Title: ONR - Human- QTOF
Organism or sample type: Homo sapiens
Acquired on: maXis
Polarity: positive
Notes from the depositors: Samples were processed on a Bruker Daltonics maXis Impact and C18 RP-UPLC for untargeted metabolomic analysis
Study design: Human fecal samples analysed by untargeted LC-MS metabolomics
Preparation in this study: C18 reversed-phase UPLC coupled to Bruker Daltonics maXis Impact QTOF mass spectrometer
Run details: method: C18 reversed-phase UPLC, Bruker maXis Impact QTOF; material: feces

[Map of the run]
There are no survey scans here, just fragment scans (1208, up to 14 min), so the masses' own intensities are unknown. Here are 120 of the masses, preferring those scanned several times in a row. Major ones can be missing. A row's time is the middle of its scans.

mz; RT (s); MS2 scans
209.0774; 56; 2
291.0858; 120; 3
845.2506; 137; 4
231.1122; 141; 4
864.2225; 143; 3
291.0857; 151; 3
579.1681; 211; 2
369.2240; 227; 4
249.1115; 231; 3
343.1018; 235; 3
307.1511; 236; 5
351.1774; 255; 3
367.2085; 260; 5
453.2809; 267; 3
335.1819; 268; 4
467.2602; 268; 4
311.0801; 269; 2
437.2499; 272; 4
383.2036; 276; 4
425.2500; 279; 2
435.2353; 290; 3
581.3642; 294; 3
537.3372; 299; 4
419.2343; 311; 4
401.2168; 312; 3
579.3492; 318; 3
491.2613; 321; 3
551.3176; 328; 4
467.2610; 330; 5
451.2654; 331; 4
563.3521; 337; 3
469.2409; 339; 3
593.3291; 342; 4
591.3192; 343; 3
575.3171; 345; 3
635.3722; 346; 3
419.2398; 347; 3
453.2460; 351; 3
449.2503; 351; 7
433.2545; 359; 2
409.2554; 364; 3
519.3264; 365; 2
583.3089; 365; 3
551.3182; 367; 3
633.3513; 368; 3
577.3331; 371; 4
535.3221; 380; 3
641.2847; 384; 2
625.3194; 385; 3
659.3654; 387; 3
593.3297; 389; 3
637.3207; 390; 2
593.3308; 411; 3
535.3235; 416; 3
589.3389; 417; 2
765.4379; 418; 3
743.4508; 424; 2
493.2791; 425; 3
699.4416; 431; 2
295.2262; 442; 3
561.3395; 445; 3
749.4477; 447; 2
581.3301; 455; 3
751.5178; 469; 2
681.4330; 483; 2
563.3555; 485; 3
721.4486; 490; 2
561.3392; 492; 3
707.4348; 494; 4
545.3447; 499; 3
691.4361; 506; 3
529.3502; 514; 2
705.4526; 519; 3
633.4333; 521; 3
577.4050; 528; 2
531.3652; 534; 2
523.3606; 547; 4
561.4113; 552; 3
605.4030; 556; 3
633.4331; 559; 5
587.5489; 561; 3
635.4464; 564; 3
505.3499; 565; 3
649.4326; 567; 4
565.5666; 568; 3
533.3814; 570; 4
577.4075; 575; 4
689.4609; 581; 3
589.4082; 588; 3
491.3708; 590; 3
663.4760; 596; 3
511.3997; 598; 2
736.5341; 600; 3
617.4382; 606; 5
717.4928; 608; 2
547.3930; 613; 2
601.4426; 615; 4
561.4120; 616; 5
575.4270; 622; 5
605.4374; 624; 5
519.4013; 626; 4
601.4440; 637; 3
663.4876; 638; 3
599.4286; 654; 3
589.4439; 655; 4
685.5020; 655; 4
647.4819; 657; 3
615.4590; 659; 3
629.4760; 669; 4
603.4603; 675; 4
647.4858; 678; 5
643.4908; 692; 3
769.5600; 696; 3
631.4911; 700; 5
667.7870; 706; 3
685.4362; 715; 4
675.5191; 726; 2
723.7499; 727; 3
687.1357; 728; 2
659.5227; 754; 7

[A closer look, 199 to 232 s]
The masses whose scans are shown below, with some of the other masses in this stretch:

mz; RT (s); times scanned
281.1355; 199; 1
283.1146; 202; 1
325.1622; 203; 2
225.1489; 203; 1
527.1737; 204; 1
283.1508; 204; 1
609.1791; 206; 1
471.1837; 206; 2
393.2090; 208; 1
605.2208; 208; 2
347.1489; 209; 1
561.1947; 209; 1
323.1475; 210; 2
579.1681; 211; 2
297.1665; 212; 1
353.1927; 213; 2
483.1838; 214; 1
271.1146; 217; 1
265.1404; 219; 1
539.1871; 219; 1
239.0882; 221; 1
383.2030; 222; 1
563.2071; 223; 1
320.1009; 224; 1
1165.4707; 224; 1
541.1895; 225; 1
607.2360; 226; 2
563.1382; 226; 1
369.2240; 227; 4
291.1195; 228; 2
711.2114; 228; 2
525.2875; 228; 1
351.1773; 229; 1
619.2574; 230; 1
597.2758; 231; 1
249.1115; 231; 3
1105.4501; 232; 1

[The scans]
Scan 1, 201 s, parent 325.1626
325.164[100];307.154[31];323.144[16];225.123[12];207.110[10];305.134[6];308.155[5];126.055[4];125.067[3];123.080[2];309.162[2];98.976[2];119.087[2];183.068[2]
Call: Fragments with one fitting formula: 126.055 C6H8NO2+, 123.080 C8H11O+. Formula: undetermined. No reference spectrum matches.

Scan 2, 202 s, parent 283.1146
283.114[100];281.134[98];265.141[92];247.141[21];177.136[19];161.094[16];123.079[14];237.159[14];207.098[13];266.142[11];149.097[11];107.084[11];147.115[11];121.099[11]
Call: Best ion formula, uncertain: C12H20NaO6+.

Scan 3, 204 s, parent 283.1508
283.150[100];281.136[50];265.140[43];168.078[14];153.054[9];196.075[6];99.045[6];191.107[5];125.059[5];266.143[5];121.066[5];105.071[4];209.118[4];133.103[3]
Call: Best ion formula, uncertain: C13H24NaO5+.

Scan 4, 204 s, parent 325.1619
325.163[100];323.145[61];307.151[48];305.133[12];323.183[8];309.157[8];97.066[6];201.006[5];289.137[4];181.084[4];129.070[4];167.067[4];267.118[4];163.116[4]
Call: Best ion formula, uncertain: C15H26NaO6+.

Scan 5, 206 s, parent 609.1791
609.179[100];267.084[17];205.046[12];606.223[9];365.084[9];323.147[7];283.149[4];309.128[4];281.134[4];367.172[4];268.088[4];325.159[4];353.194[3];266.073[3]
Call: C26H34NaO15+; most likely C26H34O15 as [M+Na]+. No structure assigned.
Possible structures for C26H34O15 [M+Na]+ (probability): 0.12 COc1cc(C(=O)OCC2OC(Oc3c(OC)cc(C(O)C(O)CO)cc3OC)C(O)C(O)C2O)cc(OC)c1O (in silico); 0.11 COc1cc(C(=O)OCC2OC(OC(CO)C(O)c3cc(OC)c(O)c(OC)c3)C(O)C(O)C2O)cc(OC)c1O; 0.77 none of these
Fragment ions: 609.179 C26H34NaO15+ (precursor); 367.172 C17H28NaO7+; 353.194 C19H29O6+; 325.159 C24H21O+; 323.147 C15H24NaO6+; 281.134 C13H22NaO5+; 267.084 C11H16NaO6+; 205.046 C9H10NaO4+

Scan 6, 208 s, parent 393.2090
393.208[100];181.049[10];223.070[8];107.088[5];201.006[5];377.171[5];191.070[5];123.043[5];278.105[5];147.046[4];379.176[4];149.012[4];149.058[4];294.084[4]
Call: Best ion formula, uncertain: C16H34NaO9+. Another ion of the same compound would help confirm this.

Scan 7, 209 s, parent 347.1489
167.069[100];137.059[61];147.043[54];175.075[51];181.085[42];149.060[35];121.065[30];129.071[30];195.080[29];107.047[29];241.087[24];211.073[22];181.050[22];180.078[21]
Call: C19H23O6+; most likely C19H22O6 as [M+H]+. No structure assigned.
Fragment ions: 195.080 C14H11O+ loss of C5H12O5; 181.085 C10H13O3+ loss of C9H10O3; 181.050 C9H9O4+ loss of C10H14O2; 180.078 C10H12O3+•; 175.075 C11H11O2+ loss of C8H12O4; 167.069 C9H11O3+ loss of C10H12O3; 149.060 C9H9O2+ loss of C10H14O4; 147.043 C9H7O2+; 137.059 C8H9O2+; 121.065 C8H9O+

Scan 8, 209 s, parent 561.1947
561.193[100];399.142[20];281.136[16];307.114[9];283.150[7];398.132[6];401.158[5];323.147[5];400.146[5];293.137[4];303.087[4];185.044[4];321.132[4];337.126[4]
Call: Best ion formula, uncertain: C26H34NaO12+. A better scan would help confirm this.
Fragment ions: 561.193 C26H34NaO12+ (precursor); 401.158 C22H25O7+ loss of C4H9NaO5; 398.132 C20H23NaO7+•; 337.126 C17H21O7+; 321.132 C17H21O6+; 307.114 C14H20NaO6+; 293.137 C16H21O5+; 283.150 C13H24NaO5+; 281.136 C13H22NaO5+; 185.044 C8H9O5+

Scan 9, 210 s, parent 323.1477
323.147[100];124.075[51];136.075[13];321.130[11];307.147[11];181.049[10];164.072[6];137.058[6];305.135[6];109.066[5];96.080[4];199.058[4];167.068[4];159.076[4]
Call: Fragments with one fitting formula: 159.076 C6H11N2O3+, 124.075 C7H10NO+, 96.080 C6H10N+. Formula: undetermined. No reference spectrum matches.

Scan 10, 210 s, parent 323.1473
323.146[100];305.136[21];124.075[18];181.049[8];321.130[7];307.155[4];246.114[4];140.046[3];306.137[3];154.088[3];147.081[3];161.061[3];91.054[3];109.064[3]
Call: Best ion formula, uncertain: C15H24NaO6+. A better scan would help confirm this.

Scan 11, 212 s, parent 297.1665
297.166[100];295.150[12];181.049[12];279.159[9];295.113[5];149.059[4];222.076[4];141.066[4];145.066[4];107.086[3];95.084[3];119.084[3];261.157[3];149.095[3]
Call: Fragments with one fitting formula: 119.084 C9H11+, 107.086 C8H11+. Formula: undetermined. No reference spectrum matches.

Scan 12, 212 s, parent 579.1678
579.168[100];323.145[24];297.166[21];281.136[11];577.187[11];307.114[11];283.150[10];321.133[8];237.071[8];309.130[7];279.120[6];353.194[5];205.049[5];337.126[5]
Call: Composition C25H32NaO14+; not identified further. A better scan would help confirm this.
Fragment ions: 579.168 C25H32NaO14+ (precursor); 323.145 C15H24NaO6+; 321.133 C17H21O6+; 309.130 C14H22NaO6+; 307.114 C14H20NaO6+; 297.166 C14H26NaO5+; 281.136 C13H22NaO5+; 279.120 C13H20NaO5+; 205.049 C11H9O4+

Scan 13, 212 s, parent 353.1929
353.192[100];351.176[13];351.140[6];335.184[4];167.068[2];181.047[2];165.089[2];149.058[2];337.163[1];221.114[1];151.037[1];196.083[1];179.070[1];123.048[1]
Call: Best ion formula, uncertain: C17H30NaO6+. A better scan would help confirm this.

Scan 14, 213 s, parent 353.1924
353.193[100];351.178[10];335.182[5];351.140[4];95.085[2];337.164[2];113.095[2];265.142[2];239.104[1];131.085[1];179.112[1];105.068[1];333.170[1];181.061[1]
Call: Best ion formula, uncertain: C17H30NaO6+.

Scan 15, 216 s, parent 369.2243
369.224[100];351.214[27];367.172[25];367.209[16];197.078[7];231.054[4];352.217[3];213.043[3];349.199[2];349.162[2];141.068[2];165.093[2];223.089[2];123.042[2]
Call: C18H34NaO6+; most likely C18H34O6 as [M+Na]+. No structure assigned.

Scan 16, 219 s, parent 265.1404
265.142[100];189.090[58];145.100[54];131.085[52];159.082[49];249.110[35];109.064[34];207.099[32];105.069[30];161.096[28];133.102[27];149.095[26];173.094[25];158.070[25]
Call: Fragments with one fitting formula: 158.070 C9H8N3+. Formula: undetermined. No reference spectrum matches.

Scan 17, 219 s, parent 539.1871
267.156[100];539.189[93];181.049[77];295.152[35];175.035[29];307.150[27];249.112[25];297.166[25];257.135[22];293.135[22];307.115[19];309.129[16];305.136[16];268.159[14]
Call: Best ion formula, uncertain: C27H32NaO10+. A better scan would help confirm this.
Fragment ions: 539.189 C27H32NaO10+ (precursor); 309.129 C14H22NaO6+; 307.150 C15H24NaO5+; 307.115 C14H20NaO6+; 305.136 C15H22NaO5+; 295.152 C14H24NaO5+; 293.135 C14H22NaO5+; 267.156 C13H24NaO4+; 257.135 C11H22NaO5+; 249.112 C14H17O4+; 181.049 C9H9O4+; 175.035 C8H8NaO3+

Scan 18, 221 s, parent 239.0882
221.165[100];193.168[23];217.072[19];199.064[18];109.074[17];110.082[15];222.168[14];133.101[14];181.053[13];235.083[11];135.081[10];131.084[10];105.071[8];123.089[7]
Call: Formula: undetermined. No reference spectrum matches.

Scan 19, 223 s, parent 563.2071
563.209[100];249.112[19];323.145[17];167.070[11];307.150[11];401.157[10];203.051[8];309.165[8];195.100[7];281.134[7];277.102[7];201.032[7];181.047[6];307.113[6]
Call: Best ion formula, uncertain: C26H36NaO12+. A better scan would help confirm this.
Fragment ions: 563.209 C26H36NaO12+ (precursor); 323.145 C15H24NaO6+; 307.150 C15H24NaO5+; 307.113 C14H20NaO6+; 249.112 C14H17O4+; 203.051 C6H12NaO6+; 195.100 C9H16NaO3+; 181.047 C7H10NaO4+; 167.070 C9H11O3+

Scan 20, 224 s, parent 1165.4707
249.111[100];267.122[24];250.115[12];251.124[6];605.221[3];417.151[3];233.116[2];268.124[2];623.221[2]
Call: [2M+H]+ of C28H38O13; probably Lyoniresinol 9'-glucoside, COc1cc(C2c3c(cc(OC)c(O)c3OC)CC(CO)C2COC2OC(CO)C(O)C(O)C2O)cc(OC)c1O or a near isomer. Another ion of the same compound would help confirm this.
Fragment ions: 267.122 C14H19O5+; 249.111 C14H17O4+

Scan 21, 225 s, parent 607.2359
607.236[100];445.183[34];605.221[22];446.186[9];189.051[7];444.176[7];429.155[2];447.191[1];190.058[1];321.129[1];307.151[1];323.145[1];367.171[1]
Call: C28H40NaO13+; most likely C28H40O13 as [M+Na]+. No structure assigned. A better scan would help confirm this.
Possible structures for C28H40O13 [M+Na]+ (probability): 0.33 COc1cc(CC(CO)C(CO)Cc2cc(OC)c(OC3OC(CO)C(O)C(O)C3O)c(OC)c2)cc(OC)c1O; 0.15 COc1cc(CC(CO)C(COC2OC(CO)C(O)C(O)C2O)Cc2cc(OC)c(O)c(OC)c2)cc(OC)c1O; 0.03 COCC(Cc1cc(OC)c(O)c(OC)c1)C(COC1OC(CO)C(O)C(O)C1O)Cc1cc(O)c(O)c(OC)c1; 0.49 none of these
Fragment ions: 607.236 C28H40NaO13+ (precursor); 445.183 C22H30NaO8+ loss of C6H10O5; 444.176 C22H29NaO8+•; 429.155 C14H30NaO13+ loss of C14H10; 189.051 C9H10NaO3+

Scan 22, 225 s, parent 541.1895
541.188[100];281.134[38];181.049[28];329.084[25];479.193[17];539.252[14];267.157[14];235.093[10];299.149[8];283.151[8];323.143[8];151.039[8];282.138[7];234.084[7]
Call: Best ion formula, uncertain: C23H34NaO13+. A better scan would help confirm this.
Fragment ions: 541.188 C23H34NaO13+ (precursor); 329.084 C12H18NaO9+; 299.149 C15H23O6+; 283.151 C13H24NaO5+; 281.134 C13H22NaO5+; 267.157 C13H24NaO4+; 235.093 C11H16NaO4+; 181.049 C9H9O4+; 151.039 C8H7O3+

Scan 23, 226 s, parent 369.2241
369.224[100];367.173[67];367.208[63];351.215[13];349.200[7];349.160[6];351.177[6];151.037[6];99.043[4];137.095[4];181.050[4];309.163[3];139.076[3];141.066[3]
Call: C18H34NaO6+; most likely C18H34O6 as [M+Na]+. No structure assigned.

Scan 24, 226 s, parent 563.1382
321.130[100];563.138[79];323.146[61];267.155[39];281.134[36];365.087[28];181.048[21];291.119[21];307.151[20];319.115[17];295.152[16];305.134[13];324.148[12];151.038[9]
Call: Best ion formula, uncertain: C24H28NaO14+. A better scan would help confirm this.
Possible structures for C24H28O14 [M+Na]+ (probability): 0.21 COc1cc(C(=O)OCC2OC(Oc3c(OC)cc(C(=O)O)cc3OC)C(O)C(O)C2O)cc(OC)c1O; 0.09 COc1cc(C(=O)OCC2OC(OC(=O)c3cc(OC)c(O)c(OC)c3)C(O)C(O)C2O)cc(OC)c1O; 0.70 none of these
Fragment ions: 563.138 C24H28NaO14+ (precursor); 365.087 C17H17O9+ loss of C7H11NaO5; 321.130 C15H22NaO6+; 319.115 C15H20NaO6+; 305.134 C15H22NaO5+; 291.119 C14H20NaO5+; 181.048 C9H9O4+; 151.038 C8H7O3+

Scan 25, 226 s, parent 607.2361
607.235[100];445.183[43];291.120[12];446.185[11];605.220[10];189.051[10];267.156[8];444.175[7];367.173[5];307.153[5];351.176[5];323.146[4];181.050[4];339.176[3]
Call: C28H40NaO13+; most likely C28H40O13 as [M+Na]+. No structure assigned. A better scan would help confirm this.
Possible structures for C28H40O13 [M+Na]+ (probability): 0.33 COc1cc(CC(CO)C(CO)Cc2cc(OC)c(OC3OC(CO)C(O)C(O)C3O)c(OC)c2)cc(OC)c1O; 0.15 COc1cc(CC(CO)C(COC2OC(CO)C(O)C(O)C2O)Cc2cc(OC)c(O)c(OC)c2)cc(OC)c1O; 0.03 COCC(Cc1cc(OC)c(O)c(OC)c1)C(COC1OC(CO)C(O)C(O)C1O)Cc1cc(O)c(O)c(OC)c1; 0.49 none of these
Fragment ions: 607.235 C28H40NaO13+ (precursor); 445.183 C22H30NaO8+ loss of C6H10O5; 444.175 C22H29NaO8+•; 367.173 C19H27O7+; 351.176 C17H28NaO6+; 339.176 C16H28NaO6+; 323.146 C15H24NaO6+; 307.153 C17H23O5+; 291.120 C14H20NaO5+; 267.156 C13H24NaO4+; 189.051 C9H10NaO3+; 181.050 C9H9O4+

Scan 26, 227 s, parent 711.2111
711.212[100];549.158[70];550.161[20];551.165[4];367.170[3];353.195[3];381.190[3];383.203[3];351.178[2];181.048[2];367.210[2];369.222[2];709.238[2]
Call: C30H40NaO18+; most likely C30H40O18 as [M+Na]+. No structure assigned. Class: Tannins.
Possible structures for C30H40O18 [M+Na]+ (probability): 0.13 COc1cc(OC2OC(COC(=O)c3cc(OC)c(OC4OC(CO)C(O)C(O)C4O)c(OC)c3)C(O)C(O)C2O)cc(OC)c1OC (in silico); 0.10 COc1cc(C(=O)OCC2OC(Oc3c(OC)cc(CO)cc3OC)C(O)C(O)C2O)cc(OC)c1OC1OC(CO)C(O)C(O)C1O (in silico); 0.77 none of these
Fragment ions: 711.212 C30H40NaO18+ (precursor); 383.203 C18H32NaO7+; 381.190 C20H29O7+; 367.170 C17H28NaO7+; 353.195 C19H29O6+

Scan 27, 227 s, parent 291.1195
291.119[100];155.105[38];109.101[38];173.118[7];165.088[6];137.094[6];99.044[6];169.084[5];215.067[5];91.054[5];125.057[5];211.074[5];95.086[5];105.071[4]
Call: Best ion formula, uncertain: C14H20NaO5+. A better scan would help confirm this.
Possible structures for C14H20O5 [M+Na]+ (probability): 0.22 CCCCCc1oc(CCC(=O)O)c(C(=O)O)c1C; 0.03 3,4-dimethyl-5-carboxyethyl-2-furanpentanoic acid, Cc1c(CCCCC(=O)O)oc(CCC(=O)O)c1C; 0.75 none of these
Fragment ions: 291.119 C14H20NaO5+ (precursor); 215.067 C11H12NaO3+ loss of C3H8O2; 165.088 C8H14NaO2+ loss of C6H6O3; 155.105 C9H15O2+ loss of C5H5NaO3; 137.094 C7H14NaO+ loss of C7H6O4; 125.057 C5H10NaO2+ loss of C9H10O3; 109.101 C8H13+ loss of C6H7NaO5; 105.071 C8H9+ loss of C6H11NaO5; 99.044 C5H7O2+ loss of C9H13NaO3; 95.086 C7H11+ loss of C7H9NaO5; 91.054 C7H7+

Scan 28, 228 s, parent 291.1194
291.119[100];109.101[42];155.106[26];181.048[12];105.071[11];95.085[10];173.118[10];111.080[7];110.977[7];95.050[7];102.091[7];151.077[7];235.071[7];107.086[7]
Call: Best ion formula, uncertain: C14H20NaO5+.
Possible structures for C14H20O5 [M+Na]+ (probability): 0.31 CCCCCc1oc(CCC(=O)O)c(C(=O)O)c1C; 0.05 3,4-dimethyl-5-carboxyethyl-2-furanpentanoic acid, Cc1c(CCCCC(=O)O)oc(CCC(=O)O)c1C; 0.64 none of these
Fragment ions: 291.119 C14H20NaO5+ (precursor); 181.048 C9H9O4+ loss of C5H11NaO; 155.106 C9H15O2+ loss of C5H5NaO3; 111.080 C7H11O+ loss of C7H9NaO4; 109.101 C8H13+ loss of C6H7NaO5; 107.086 C8H11+ loss of C6H9NaO5; 95.085 C7H11+ loss of C7H9NaO5; 95.050 C6H7O+ loss of C8H13NaO4

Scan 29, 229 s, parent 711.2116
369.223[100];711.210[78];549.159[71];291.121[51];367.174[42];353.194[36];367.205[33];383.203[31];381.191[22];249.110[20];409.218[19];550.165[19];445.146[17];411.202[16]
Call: C30H40NaO18+; most likely C30H40O18 as [M+Na]+. No structure assigned. A better scan would help confirm this.
Possible structures for C30H40O18 [M+Na]+ (probability): 0.10 COc1cc(OC2OC(COC(=O)c3cc(OC)c(OC4OC(CO)C(O)C(O)C4O)c(OC)c3)C(O)C(O)C2O)cc(OC)c1OC (in silico); 0.08 COc1cc(C(=O)OCC2OC(Oc3c(OC)cc(CO)cc3OC)C(O)C(O)C2O)cc(OC)c1OC1OC(CO)C(O)C(O)C1O (in silico); 0.82 none of these
Fragment ions: 711.210 C30H40NaO18+ (precursor); 549.159 C26H29O13+; 445.146 C21H26NaO9+; 411.202 C21H31O8+; 409.218 C20H34NaO7+; 383.203 C18H32NaO7+; 369.223 C18H34NaO6+; 367.205 C27H27O+; 367.174 C19H27O7+; 353.194 C19H29O6+; 291.121 C16H19O5+; 249.110 C12H18NaO4+

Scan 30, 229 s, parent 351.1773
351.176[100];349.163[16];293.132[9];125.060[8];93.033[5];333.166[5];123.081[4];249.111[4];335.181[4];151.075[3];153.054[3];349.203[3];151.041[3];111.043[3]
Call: Precursor loses H2O to 333.166. Fragments with one fitting formula: 151.075 C9H11O2+, 125.060 C7H9O2+, 123.081 C8H11O+, 93.033 C6H5O+. Formula: undetermined. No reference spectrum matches.

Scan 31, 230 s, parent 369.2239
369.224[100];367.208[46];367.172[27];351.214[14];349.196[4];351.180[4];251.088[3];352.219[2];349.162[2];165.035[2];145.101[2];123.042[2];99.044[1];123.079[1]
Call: C18H34NaO6+; most likely C18H34O6 as [M+Na]+. No structure assigned.

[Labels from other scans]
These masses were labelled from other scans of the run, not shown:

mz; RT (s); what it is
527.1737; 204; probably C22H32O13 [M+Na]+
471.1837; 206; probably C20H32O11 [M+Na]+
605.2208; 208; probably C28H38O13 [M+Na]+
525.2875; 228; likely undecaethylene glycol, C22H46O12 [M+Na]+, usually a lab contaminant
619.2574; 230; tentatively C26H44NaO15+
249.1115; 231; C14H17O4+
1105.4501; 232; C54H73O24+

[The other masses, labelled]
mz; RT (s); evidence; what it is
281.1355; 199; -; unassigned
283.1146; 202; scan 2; tentatively C12H20NaO6+
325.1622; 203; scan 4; tentatively C15H26NaO6+
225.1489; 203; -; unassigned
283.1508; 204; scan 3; tentatively C13H24NaO5+
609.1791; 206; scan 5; probably C26H34O15 [M+Na]+
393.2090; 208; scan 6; tentatively C16H34NaO9+
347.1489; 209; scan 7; probably C19H22O6 [M+H]+
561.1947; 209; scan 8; tentatively C26H34NaO12+
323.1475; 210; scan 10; tentatively C15H24NaO6+
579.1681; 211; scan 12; probably C25H32NaO14+
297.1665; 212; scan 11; unassigned
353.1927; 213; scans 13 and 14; tentatively C17H30NaO6+
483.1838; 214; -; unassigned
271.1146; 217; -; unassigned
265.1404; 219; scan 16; unassigned
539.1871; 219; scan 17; tentatively C27H32NaO10+
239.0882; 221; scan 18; unassigned
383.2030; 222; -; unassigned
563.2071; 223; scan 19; tentatively C26H36NaO12+
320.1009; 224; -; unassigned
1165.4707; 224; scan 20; likely Lyoniresinol 9'-glucoside or an isomer, C28H38O13 [2M+H]+
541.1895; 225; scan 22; tentatively C23H34NaO13+
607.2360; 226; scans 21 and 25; probably C28H40O13 [M+Na]+
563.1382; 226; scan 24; tentatively C24H28NaO14+
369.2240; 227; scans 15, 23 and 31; probably C18H34O6 [M+Na]+
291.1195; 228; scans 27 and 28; tentatively C14H20NaO5+
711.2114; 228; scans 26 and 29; probably C30H40O18 [M+Na]+
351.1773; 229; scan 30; unassigned
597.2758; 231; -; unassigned